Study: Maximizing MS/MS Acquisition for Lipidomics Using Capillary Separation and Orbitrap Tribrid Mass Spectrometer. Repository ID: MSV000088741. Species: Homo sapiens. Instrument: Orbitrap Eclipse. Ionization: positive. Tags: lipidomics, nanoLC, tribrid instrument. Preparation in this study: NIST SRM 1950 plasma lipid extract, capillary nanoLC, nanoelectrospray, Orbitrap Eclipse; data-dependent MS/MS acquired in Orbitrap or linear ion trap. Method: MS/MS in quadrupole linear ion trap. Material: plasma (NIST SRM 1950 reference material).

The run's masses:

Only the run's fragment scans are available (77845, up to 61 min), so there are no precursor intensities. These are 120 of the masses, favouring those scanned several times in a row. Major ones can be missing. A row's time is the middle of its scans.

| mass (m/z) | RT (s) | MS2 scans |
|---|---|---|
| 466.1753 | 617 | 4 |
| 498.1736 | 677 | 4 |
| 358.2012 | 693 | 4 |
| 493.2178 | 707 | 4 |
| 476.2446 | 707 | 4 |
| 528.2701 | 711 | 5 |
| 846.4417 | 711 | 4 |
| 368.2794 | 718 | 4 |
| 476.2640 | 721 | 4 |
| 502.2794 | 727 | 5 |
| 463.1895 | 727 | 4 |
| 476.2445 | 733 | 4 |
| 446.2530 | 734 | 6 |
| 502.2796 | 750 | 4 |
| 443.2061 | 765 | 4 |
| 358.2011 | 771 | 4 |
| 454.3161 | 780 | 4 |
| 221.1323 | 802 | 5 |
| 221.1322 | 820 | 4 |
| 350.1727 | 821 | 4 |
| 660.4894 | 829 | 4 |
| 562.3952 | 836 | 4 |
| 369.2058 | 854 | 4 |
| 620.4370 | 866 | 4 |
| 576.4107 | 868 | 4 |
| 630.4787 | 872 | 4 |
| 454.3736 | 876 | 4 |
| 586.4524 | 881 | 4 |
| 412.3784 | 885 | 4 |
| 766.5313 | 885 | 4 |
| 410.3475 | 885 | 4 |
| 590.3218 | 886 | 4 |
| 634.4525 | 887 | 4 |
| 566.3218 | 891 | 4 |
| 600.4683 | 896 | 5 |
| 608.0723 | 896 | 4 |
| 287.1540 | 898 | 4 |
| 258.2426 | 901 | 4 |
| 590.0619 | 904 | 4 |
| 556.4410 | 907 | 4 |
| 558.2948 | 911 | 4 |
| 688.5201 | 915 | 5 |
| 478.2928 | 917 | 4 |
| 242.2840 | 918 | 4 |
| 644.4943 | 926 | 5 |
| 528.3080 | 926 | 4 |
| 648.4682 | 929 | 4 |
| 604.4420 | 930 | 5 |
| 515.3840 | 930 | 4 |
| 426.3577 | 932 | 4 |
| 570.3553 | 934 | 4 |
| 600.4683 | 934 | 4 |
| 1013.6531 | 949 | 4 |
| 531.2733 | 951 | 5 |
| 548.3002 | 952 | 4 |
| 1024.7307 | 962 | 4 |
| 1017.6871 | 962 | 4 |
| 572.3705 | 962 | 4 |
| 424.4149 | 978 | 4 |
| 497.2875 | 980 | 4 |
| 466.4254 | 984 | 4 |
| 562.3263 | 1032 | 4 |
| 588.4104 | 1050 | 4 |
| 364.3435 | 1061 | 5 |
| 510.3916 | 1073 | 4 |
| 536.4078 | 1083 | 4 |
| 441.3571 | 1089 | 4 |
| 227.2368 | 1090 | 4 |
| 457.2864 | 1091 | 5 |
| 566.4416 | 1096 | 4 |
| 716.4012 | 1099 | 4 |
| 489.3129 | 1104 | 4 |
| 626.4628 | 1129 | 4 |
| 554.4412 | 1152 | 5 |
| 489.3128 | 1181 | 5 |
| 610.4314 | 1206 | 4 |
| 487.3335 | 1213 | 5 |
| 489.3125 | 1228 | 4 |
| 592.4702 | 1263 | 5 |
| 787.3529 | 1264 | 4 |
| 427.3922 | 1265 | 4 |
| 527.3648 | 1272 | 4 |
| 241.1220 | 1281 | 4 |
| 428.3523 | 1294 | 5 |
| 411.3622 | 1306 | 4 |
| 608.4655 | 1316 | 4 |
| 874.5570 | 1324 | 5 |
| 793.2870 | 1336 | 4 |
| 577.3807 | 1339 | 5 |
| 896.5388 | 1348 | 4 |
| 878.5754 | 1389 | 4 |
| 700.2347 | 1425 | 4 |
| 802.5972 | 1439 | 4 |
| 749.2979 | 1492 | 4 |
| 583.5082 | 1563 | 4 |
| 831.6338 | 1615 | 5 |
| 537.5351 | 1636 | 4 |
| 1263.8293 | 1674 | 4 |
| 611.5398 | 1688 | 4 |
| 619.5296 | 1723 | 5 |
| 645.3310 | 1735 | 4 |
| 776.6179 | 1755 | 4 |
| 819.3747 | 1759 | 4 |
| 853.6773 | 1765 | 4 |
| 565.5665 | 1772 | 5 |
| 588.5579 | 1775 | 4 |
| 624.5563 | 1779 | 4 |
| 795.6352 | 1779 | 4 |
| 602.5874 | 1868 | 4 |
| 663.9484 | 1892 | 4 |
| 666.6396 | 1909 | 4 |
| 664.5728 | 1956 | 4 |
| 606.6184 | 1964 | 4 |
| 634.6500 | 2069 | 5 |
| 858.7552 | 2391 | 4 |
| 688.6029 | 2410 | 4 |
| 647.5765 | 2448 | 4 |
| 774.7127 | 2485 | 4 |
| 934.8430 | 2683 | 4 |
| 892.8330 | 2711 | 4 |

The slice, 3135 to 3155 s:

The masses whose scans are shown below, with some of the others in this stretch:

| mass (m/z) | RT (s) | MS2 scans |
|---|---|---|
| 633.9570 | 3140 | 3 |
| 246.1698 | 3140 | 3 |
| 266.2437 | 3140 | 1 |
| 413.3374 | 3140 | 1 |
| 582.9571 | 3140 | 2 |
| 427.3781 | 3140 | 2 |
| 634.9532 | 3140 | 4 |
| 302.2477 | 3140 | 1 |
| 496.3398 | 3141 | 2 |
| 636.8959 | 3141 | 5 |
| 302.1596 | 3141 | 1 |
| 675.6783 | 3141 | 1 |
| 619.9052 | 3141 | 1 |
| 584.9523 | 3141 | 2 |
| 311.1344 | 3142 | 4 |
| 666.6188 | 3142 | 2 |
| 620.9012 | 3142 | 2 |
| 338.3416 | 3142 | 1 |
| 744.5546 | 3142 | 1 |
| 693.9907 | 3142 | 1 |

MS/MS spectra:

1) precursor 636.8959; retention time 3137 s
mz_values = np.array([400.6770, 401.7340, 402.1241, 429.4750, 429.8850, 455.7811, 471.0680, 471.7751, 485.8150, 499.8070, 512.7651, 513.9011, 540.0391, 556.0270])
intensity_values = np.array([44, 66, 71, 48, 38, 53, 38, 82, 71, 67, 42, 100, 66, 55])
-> Reads as inorganic or metal-containing ion. (p = 0.65)

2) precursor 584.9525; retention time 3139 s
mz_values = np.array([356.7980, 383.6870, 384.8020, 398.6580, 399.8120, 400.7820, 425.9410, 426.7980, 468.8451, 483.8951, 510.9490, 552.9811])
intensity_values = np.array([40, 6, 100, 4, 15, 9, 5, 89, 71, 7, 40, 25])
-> Reads as inorganic or metal-containing ion. (p = 0.65)

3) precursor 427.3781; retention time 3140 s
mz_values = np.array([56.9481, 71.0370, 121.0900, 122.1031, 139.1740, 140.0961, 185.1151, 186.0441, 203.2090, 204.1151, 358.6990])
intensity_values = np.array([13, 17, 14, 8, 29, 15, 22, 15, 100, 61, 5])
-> The ion is C26H51O4+. This scan alone may not settle the call. Much of the strong signal is not assigned to this ion.

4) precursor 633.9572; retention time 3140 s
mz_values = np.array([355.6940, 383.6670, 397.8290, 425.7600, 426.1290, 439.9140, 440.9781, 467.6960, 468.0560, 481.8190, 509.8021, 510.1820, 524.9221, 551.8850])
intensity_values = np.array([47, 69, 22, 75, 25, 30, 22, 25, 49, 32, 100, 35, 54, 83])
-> Reads as inorganic or metal-containing ion. (p = 0.65)

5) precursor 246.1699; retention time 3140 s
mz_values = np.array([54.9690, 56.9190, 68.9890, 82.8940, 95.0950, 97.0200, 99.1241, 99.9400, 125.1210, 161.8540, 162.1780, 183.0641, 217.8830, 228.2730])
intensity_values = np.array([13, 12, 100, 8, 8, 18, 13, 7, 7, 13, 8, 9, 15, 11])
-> Ion formula probably C12H24NO4+. Much of the strong signal is not assigned to this ion.

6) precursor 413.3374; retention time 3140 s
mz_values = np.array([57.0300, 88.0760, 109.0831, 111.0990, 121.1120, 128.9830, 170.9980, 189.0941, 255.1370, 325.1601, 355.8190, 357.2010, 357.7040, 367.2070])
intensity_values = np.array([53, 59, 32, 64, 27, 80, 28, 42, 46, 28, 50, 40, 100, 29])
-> No annotation.

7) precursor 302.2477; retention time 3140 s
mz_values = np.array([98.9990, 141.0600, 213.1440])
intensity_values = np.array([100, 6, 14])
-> Ion formula probably C20H32NO+. Much of the strong signal is not assigned to this ion.

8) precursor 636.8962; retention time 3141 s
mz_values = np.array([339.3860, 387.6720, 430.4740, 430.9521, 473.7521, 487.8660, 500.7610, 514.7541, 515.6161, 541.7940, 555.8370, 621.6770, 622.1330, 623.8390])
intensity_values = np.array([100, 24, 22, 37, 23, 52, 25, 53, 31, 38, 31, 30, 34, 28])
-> Reads as inorganic or metal-containing ion. (p = 0.65)

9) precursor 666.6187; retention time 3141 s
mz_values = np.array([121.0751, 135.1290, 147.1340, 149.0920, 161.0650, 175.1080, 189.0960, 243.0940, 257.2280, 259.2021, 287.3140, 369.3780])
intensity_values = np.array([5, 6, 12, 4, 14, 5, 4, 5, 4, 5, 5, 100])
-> The ion is C45H80NO2+. This scan alone may not settle the call. Much of the strong signal is not assigned to this ion.

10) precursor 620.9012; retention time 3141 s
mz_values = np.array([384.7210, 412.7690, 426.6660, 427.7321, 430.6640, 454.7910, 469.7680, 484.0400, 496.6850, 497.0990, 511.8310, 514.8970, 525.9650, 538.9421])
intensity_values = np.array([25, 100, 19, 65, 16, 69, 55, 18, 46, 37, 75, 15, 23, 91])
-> Reads as inorganic or metal-containing ion. (p = 0.65)

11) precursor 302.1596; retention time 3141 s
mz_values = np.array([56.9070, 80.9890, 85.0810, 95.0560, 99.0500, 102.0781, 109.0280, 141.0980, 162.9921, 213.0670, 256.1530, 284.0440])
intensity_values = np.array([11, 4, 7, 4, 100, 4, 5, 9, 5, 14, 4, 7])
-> The ion is C14H24NO6+. This scan alone may not settle the call. Much of the strong signal is not assigned to this ion.

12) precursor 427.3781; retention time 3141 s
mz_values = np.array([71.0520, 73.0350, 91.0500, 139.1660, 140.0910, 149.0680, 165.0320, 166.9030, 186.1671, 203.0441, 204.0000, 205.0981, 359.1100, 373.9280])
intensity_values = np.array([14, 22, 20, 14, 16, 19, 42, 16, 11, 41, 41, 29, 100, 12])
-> The ion is C26H51O4+. This scan alone may not settle the call. Much of the strong signal is not assigned to this ion.

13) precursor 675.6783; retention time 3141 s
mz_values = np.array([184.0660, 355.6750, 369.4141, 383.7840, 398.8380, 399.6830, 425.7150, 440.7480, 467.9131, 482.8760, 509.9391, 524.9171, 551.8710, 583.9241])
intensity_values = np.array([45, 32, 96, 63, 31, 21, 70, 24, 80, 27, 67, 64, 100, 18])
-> Reads as inorganic or metal-containing ion. (p = 0.65)

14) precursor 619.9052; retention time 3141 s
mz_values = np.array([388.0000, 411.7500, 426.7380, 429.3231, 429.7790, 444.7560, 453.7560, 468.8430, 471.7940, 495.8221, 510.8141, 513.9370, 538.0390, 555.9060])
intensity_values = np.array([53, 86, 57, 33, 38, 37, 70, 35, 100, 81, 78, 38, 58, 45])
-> Reads as inorganic or metal-containing ion. (p = 0.65)

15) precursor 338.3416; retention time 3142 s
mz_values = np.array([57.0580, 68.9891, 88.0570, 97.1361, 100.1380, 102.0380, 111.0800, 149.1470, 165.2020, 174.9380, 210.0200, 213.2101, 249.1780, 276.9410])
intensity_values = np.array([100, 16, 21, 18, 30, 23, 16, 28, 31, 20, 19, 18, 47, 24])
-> Ion formula probably C22H44NO+. Much of the strong signal is not assigned to this ion.

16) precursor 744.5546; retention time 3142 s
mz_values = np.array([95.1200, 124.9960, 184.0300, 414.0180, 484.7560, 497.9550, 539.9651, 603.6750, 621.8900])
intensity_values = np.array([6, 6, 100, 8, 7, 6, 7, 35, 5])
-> Likely formula C41H78NO8P ([M+H]+, ion C41H79NO8P+). (p = 0.74) Likely class: Glycerophospholipids.

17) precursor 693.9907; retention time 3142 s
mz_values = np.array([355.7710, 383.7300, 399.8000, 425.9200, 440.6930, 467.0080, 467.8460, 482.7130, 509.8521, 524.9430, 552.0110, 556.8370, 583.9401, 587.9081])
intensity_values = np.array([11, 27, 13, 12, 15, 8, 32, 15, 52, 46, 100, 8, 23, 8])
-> Reads as inorganic or metal-containing ion. (p = 0.65)

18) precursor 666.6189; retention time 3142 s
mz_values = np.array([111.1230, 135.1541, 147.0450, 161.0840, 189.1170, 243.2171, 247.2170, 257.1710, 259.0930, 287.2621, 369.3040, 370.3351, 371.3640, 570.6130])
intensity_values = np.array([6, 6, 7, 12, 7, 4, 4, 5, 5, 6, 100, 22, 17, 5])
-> The ion is C45H80NO2+. This scan alone may not settle the call.

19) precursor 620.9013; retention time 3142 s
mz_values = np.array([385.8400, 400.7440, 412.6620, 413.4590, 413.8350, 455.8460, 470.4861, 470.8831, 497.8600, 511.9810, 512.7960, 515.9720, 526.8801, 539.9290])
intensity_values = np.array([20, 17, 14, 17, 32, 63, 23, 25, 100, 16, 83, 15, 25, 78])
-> Reads as inorganic or metal-containing ion. (p = 0.65)

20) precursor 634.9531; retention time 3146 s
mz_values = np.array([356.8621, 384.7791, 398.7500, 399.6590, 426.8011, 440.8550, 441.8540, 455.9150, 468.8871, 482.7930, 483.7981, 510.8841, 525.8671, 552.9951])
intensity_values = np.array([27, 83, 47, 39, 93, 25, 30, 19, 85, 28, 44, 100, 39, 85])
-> Reads as inorganic or metal-containing ion. (p = 0.65)

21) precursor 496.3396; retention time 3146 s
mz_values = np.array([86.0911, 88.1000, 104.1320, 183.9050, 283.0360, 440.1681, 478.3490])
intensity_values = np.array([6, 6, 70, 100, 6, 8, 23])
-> Ion formula probably C24H51NO7P+. Much of the strong signal is not assigned to this ion.

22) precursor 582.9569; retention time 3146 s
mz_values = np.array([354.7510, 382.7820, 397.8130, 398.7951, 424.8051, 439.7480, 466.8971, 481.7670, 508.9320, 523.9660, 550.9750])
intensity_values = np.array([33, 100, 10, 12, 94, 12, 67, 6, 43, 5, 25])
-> Reads as inorganic or metal-containing ion. (p = 0.65)

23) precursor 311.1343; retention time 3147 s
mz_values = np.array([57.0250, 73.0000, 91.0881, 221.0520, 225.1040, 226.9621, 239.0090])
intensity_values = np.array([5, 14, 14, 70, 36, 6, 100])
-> Reads as siloxane background ion. This scan alone may not settle the call. (p = 0.93)

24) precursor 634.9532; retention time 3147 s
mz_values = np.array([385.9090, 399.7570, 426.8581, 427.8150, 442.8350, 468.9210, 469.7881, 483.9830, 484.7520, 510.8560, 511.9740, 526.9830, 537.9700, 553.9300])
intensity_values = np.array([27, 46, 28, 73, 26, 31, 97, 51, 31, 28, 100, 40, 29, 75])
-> Reads as inorganic or metal-containing ion. (p = 0.65)

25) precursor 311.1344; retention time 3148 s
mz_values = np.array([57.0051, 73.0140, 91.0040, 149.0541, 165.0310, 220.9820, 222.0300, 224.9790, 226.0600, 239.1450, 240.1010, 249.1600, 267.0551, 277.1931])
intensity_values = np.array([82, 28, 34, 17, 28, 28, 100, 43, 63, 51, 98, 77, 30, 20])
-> Reads as siloxane background ion. This scan alone may not settle the call. (p = 0.93)

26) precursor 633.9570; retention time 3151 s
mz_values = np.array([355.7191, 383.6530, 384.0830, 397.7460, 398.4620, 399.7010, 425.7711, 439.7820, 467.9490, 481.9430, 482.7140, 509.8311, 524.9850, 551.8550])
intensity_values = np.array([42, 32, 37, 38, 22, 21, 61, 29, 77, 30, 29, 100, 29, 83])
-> Reads as inorganic or metal-containing ion. (p = 0.65)

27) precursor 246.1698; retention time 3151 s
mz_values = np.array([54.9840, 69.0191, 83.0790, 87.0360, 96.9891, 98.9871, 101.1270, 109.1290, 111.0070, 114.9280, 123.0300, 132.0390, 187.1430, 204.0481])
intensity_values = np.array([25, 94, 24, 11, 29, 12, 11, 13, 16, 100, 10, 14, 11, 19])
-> Ion formula probably C12H24NO4+. Much of the strong signal is not assigned to this ion.

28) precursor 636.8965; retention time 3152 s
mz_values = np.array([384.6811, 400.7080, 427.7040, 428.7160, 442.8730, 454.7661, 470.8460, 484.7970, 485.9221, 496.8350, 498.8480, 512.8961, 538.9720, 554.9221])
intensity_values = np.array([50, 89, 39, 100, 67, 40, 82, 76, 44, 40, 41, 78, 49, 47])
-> Reads as inorganic or metal-containing ion. (p = 0.65)

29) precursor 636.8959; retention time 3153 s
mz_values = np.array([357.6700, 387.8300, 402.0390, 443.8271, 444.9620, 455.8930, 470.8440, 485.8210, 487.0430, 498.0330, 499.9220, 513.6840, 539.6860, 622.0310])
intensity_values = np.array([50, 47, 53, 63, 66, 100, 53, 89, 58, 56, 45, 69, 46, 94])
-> Reads as inorganic or metal-containing ion. (p = 0.65)

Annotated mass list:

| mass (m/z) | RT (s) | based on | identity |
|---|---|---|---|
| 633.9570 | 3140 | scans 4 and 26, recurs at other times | probably an inorganic or metal-containing ion (perhaps background, or a peak's tail) |
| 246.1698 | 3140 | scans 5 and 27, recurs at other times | tentatively C12H24NO4+ (the spectrum may be mixed) (perhaps background, or a peak's tail) |
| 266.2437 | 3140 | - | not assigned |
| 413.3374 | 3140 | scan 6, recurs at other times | not assigned (perhaps background, or a peak's tail) |
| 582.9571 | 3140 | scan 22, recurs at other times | probably an inorganic or metal-containing ion (perhaps background, or a peak's tail) |
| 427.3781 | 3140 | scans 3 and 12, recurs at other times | probably C26H51O4+ (the spectrum may be mixed) (perhaps background, or a peak's tail) |
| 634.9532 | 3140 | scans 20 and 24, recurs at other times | probably an inorganic or metal-containing ion (perhaps background, or a peak's tail) |
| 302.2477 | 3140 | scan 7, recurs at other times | tentatively C20H32NO+ (the spectrum may be mixed) (perhaps background, or a peak's tail) |
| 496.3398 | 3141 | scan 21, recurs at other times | tentatively C24H51NO7P+ (the spectrum may be mixed) (perhaps background, or a peak's tail) |
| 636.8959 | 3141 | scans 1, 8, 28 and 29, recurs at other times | probably an inorganic or metal-containing ion (perhaps background, or a peak's tail) |
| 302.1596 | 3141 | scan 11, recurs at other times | probably C14H24NO6+ (the spectrum may be mixed) (perhaps background, or a peak's tail) |
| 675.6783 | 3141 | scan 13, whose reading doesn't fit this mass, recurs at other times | not assigned (perhaps background, or a peak's tail) |
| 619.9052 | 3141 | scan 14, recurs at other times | probably an inorganic or metal-containing ion (perhaps background, or a peak's tail) |
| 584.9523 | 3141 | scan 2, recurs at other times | probably an inorganic or metal-containing ion (perhaps background, or a peak's tail) |
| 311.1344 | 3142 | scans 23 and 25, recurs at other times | probably a siloxane background ion (perhaps background, or a peak's tail) |
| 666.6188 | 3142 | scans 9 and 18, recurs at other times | probably C45H80NO2+ (the spectrum may be mixed) (perhaps background, or a peak's tail) |
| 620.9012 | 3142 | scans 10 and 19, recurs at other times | probably an inorganic or metal-containing ion (perhaps background, or a peak's tail) |
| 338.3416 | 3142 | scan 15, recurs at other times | tentatively C22H44NO+ (the spectrum may be mixed) (perhaps background, or a peak's tail) |
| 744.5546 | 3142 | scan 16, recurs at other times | probably C41H78NO8P [M+H]+ (perhaps background, or a peak's tail) |
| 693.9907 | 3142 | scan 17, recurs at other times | probably an inorganic or metal-containing ion (perhaps background, or a peak's tail) |